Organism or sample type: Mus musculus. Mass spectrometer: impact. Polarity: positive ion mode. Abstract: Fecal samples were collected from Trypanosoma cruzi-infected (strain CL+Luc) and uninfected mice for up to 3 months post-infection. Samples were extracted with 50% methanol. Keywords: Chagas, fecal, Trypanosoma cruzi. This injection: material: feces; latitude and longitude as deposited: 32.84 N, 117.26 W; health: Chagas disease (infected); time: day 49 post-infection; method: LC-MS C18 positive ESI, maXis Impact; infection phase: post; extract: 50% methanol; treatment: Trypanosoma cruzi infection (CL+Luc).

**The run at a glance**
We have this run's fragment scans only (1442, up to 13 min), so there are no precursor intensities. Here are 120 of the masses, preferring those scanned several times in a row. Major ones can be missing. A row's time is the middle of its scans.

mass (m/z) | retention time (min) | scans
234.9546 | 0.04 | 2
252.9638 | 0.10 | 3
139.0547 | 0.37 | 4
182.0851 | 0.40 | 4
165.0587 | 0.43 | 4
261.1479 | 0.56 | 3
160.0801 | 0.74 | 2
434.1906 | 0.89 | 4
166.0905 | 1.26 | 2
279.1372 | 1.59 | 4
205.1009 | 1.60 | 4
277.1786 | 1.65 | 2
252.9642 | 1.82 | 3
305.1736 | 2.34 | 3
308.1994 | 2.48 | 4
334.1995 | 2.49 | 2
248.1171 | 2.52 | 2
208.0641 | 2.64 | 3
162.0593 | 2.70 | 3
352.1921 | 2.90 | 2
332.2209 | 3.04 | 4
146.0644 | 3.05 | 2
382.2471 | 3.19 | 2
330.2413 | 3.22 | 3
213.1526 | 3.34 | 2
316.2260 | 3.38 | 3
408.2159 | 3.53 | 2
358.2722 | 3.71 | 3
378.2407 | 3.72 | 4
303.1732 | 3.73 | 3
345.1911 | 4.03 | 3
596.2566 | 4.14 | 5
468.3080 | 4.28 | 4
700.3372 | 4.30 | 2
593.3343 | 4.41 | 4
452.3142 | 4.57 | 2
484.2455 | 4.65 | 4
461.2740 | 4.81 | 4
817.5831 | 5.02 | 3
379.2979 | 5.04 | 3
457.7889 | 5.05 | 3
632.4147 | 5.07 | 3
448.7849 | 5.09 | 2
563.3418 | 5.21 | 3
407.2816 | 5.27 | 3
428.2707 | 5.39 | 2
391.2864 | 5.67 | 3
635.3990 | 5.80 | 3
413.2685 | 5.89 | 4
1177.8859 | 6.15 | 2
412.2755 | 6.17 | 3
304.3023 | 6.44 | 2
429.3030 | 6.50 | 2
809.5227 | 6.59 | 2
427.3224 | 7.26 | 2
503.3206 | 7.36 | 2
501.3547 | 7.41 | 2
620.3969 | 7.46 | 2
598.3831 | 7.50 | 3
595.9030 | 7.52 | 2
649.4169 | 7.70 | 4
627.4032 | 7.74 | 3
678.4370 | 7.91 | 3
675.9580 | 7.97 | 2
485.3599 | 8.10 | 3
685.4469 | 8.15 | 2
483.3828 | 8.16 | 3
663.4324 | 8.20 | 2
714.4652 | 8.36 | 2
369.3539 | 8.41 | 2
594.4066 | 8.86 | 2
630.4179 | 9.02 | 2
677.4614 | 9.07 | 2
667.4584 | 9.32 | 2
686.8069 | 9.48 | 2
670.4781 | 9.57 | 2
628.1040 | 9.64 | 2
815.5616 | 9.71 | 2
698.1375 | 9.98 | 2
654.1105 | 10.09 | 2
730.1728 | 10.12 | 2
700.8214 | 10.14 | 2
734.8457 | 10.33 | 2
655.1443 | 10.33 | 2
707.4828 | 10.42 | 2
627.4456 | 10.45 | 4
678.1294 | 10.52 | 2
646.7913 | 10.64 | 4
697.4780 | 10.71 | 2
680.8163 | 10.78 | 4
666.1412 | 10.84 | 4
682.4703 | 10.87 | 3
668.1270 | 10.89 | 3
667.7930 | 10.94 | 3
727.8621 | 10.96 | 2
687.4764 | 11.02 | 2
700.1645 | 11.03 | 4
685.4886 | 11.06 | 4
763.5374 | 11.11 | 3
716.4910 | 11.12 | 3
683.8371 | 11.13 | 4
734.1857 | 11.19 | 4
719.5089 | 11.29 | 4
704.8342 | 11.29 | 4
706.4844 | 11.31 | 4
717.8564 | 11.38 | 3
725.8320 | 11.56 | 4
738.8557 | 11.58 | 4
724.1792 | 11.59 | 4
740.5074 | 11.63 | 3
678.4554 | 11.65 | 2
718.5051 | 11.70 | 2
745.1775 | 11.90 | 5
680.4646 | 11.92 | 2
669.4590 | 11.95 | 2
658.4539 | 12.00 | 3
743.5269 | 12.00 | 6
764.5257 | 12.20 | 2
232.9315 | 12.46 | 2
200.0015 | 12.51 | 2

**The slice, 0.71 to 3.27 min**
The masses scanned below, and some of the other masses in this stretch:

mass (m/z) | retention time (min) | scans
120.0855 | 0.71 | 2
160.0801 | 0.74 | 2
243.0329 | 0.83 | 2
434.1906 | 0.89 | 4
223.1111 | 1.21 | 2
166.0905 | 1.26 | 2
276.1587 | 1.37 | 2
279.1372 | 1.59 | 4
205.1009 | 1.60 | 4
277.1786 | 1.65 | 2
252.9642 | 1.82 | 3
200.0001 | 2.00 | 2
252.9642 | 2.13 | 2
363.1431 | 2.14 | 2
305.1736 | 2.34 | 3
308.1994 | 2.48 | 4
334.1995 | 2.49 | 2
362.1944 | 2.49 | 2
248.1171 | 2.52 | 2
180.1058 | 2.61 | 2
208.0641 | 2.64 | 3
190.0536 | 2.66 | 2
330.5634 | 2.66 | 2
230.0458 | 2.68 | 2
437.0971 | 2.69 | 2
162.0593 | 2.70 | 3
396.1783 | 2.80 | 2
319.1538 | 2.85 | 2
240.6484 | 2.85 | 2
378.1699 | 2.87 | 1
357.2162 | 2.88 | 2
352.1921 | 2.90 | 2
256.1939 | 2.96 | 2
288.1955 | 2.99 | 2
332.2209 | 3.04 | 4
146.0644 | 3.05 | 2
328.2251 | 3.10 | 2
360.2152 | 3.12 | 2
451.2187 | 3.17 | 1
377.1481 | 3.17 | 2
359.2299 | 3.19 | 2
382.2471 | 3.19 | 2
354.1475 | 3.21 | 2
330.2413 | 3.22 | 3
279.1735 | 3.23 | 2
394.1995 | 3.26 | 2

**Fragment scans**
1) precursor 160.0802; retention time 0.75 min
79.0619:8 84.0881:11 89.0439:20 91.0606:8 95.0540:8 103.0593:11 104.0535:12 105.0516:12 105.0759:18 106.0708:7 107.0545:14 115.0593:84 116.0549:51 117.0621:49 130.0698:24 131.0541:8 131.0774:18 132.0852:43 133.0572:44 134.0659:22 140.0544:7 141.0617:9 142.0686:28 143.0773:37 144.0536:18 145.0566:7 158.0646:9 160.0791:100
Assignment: Mass differences fit CO to 132.0852, CH2O to 130.0698, CH3NO to 115.0593. Tentative formulas, best first: C7H14NOS+ 0.72. If C7H14NOS+: fragments: 132.0852 C6H14NS+, 131.0541 C6H11OS+, 130.0698 C6H12NS+, 116.0549 C5H10NS+, 115.0593 C6H11S+, 107.0545 C4H11OS+, 104.0535 C4H10NS+, 103.0593 C5H11S+, 89.0439 C4H9S+. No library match.

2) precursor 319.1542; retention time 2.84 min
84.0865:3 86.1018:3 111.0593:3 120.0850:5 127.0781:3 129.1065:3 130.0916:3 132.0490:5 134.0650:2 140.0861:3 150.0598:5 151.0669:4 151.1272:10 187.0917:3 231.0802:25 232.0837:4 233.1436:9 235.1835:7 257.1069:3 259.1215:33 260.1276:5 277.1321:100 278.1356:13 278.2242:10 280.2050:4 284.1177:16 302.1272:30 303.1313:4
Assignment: Best ion formula, uncertain: C14H19N6O3+. A better scan would help confirm this. (p = 0.73).
Peaks:
  231.0802: C12H11N2O3+
  259.1215: C13H15N4O2+
  277.1321: C13H17N4O3+
  284.1177: C14H14N5O2+
  302.1272: C14H16N5O3+

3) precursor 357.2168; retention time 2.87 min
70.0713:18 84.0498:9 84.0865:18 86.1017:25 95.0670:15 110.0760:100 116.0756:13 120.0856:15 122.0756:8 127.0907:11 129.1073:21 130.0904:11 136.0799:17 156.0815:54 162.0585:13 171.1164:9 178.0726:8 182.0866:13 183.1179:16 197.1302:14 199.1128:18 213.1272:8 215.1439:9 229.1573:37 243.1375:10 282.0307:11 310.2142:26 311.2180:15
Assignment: Best ion formula, uncertain: C16H29N4O5+. A better scan would help confirm this.

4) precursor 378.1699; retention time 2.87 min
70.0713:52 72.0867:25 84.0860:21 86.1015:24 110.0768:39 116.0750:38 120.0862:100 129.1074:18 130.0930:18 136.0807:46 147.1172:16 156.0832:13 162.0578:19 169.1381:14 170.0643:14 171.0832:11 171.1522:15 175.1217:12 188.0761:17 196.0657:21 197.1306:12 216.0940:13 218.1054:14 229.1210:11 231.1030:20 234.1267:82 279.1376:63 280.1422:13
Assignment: Best ion formula, uncertain: C18H24N3O6+. Another ion of the same compound would help confirm this.

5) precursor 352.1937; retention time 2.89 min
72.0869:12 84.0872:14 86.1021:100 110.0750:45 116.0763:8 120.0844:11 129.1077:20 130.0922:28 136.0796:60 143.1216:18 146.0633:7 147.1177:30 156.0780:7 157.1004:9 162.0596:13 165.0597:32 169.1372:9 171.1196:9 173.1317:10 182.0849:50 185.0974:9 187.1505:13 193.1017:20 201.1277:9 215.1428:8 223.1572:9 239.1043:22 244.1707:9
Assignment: By mass alone: 171.1196 C13H15+, 147.1177 C11H15+. Formula: undetermined. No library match.

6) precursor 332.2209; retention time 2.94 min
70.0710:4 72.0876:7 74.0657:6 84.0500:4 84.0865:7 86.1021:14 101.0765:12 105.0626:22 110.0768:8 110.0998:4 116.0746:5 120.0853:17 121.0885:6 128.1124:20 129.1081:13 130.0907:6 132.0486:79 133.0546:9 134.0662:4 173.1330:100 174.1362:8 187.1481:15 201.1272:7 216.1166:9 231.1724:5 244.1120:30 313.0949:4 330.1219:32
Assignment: C15H30N3O5+; most likely C15H29N3O5 as [M+H]+. No structure assigned. Much of the strong signal is not assigned to this ion.

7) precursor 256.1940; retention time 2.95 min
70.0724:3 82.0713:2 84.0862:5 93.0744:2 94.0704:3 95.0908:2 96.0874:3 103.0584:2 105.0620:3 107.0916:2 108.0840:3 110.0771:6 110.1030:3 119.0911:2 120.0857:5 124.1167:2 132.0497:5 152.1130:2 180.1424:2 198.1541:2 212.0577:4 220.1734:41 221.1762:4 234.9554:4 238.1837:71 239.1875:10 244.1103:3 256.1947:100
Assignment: Mass differences fit H2O to 238.1837, 2 H2O to 220.1734. Formula: undetermined. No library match.

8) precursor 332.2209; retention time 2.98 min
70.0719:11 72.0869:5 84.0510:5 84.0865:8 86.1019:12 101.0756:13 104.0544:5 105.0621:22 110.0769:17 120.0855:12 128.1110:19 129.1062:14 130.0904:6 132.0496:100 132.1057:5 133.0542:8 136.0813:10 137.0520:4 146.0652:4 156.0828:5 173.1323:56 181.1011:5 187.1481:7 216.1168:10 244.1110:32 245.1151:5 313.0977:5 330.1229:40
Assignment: C15H30N3O5+; most likely C15H29N3O5 as [M+H]+. No structure assigned. Much of the strong signal is not assigned to this ion.

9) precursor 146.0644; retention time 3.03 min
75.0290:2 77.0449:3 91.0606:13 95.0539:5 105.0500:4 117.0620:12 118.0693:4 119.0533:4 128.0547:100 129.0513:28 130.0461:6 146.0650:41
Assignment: C6H12NOS+; most likely C6H11NOS as [M+H]+. No structure assigned. A better scan would help confirm this. (p = 0.77).
Peaks:
  118.0693: C5H12NS+
  128.0547: C6H10NS+
  146.0650: precursor

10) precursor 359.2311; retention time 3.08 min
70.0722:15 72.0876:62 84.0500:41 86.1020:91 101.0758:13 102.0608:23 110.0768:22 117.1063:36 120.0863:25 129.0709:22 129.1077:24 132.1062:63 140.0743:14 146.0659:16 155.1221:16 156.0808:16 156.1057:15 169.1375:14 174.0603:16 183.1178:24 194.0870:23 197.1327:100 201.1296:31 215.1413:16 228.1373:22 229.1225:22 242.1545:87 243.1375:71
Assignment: Composition C16H31N4O5+; not identified further. A better scan would help confirm this. Much of the strong signal is not assigned to this ion.

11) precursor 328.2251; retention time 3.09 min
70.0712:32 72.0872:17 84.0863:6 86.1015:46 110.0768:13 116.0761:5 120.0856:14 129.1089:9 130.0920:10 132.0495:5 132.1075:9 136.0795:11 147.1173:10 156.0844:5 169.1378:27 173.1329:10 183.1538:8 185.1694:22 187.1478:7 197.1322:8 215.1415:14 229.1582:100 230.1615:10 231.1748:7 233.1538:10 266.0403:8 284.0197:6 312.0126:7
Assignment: Composition C16H30N3O4+; not identified further. A better scan would help confirm this. Much of the strong signal is not assigned to this ion.

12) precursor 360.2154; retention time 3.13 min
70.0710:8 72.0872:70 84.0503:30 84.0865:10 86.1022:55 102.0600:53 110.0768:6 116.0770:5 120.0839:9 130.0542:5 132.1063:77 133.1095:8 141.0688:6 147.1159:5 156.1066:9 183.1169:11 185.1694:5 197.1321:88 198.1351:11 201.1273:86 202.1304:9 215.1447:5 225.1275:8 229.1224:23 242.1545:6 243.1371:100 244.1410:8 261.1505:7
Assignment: C16H30N3O6+; most likely C16H29N3O6 as [M+H]+. No structure assigned.

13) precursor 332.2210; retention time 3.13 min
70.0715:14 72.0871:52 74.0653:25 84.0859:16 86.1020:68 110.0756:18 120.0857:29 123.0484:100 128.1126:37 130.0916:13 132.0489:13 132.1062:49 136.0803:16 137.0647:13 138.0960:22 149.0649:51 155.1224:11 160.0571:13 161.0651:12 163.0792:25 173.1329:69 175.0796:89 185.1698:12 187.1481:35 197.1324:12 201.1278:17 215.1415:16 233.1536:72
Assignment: Best ion formula, uncertain: C15H30N3O5+. A better scan would help confirm this. Much of the strong signal is not assigned to this ion.

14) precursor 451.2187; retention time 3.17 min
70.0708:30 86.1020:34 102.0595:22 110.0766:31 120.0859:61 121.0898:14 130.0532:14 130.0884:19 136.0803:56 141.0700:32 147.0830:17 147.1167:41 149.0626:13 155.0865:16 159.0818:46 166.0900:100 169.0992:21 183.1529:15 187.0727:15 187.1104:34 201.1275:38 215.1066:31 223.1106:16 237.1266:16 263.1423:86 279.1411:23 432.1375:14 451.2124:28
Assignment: Composition C19H32N4NaO7+; not identified further. Another ion of the same compound would help confirm this.

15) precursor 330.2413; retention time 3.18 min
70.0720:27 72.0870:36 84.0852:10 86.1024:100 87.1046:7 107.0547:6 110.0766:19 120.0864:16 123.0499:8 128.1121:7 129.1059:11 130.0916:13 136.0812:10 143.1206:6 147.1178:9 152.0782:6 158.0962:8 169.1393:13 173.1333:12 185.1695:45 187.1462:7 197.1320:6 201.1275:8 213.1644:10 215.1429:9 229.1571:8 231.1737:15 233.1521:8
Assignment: Best ion formula, uncertain: C16H32N3O4+. A better scan would help confirm this. Much of the strong signal is not assigned to this ion.

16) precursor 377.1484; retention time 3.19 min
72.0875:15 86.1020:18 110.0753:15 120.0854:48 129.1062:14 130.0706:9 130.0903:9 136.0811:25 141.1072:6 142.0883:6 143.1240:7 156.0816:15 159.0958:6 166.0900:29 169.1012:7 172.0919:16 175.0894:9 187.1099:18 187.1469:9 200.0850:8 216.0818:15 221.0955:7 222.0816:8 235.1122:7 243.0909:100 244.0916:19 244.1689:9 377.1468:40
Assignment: Likely Riboflavin, Cc1cc2nc3c(=O)[nH]c(=O)nc-3n(CC(O)C(O)C(O)CO)c2cc1C (C17H20N4O6, [M+H]+).

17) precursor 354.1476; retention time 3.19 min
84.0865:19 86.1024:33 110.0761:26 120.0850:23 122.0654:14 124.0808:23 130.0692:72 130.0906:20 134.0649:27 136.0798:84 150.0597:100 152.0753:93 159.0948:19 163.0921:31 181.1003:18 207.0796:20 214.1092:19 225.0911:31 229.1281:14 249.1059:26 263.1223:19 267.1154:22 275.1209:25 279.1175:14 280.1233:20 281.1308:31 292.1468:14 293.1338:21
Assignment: Best ion formula, uncertain: C19H20N3O4+. Much of the strong signal is not assigned to this ion.

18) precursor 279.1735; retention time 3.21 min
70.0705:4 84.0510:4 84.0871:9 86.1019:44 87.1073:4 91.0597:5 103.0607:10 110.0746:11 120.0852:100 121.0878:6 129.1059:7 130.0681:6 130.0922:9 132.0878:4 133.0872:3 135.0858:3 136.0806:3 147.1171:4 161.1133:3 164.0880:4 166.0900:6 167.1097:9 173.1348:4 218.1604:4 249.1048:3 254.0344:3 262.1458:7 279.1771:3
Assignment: Composition C15H23N2O3+; not identified further. A better scan would help confirm this. Much of the strong signal is not assigned to this ion.

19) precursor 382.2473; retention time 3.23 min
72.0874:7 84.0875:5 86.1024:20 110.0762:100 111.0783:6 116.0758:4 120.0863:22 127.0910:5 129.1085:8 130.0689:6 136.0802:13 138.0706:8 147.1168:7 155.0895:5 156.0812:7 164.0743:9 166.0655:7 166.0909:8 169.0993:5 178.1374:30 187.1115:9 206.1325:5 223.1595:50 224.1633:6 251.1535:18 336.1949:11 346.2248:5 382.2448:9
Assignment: Composition C18H32N5O4+; not identified further. Much of the strong signal is not assigned to this ion.

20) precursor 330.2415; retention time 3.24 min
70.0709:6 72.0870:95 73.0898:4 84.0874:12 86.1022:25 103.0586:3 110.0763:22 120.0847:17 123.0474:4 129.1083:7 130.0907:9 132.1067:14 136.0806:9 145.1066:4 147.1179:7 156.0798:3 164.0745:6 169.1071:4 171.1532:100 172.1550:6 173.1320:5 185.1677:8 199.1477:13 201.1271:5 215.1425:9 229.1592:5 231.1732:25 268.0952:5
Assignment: Best ion formula, uncertain: C16H32N3O4+. A better scan would help confirm this. Much of the strong signal is not assigned to this ion.

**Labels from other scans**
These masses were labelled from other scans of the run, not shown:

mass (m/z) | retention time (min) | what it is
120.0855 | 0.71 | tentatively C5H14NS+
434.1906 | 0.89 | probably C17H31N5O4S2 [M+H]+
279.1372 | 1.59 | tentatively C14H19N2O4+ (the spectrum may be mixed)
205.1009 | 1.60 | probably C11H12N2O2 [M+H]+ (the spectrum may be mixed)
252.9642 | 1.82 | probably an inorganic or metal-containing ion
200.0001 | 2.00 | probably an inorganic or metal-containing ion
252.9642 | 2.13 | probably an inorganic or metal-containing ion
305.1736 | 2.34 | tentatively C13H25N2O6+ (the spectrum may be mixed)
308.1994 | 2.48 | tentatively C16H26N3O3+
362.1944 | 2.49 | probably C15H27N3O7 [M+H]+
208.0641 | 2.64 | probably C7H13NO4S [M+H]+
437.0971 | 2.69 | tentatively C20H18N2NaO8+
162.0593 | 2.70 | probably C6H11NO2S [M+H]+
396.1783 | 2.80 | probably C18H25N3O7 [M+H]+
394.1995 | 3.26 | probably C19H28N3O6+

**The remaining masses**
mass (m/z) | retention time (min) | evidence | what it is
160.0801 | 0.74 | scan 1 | unknown
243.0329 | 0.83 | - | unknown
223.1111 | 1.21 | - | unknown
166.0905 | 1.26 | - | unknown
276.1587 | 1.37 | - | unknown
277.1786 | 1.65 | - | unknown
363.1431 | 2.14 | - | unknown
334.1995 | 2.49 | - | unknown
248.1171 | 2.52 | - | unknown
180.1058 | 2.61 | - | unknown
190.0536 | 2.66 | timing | probably [M+H-H2O]+ of the molecule that gives 208.0641 (C7H13NO4S)
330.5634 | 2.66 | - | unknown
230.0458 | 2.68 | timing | probably [M+Na]+ of the molecule that gives 208.0641 (C7H13NO4S)
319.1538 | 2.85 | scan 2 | tentatively C14H19N6O3+
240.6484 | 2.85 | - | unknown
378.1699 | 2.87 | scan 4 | tentatively C18H24N3O6+
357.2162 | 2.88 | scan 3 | tentatively C16H29N4O5+
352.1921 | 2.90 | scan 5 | unknown
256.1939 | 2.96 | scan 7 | unknown
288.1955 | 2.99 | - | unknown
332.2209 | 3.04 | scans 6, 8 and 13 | probably C15H29N3O5 [M+H]+ (the spectrum may be mixed)
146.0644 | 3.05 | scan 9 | probably C6H11NOS [M+H]+
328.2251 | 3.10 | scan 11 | probably C16H30N3O4+ (the spectrum may be mixed)
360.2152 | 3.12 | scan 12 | probably C16H29N3O6 [M+H]+
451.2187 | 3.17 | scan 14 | probably C19H32N4NaO7+
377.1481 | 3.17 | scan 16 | likely Riboflavin, C17H20N4O6 [M+H]+
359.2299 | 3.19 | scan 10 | probably C16H31N4O5+ (the spectrum may be mixed)
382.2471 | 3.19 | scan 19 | probably C18H32N5O4+ (the spectrum may be mixed)
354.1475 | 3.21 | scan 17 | tentatively C19H20N3O4+ (the spectrum may be mixed)
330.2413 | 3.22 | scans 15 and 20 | tentatively C16H32N3O4+ (the spectrum may be mixed)
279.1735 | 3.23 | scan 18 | probably C15H23N2O3+ (the spectrum may be mixed)

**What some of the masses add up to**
- At 2.64 min, 3 masses probably come from one molecule, C7H13NO4S: 208.0641 [M+H]+, 230.0458 [M+Na]+ and 190.0536 [M+H-H2O]+.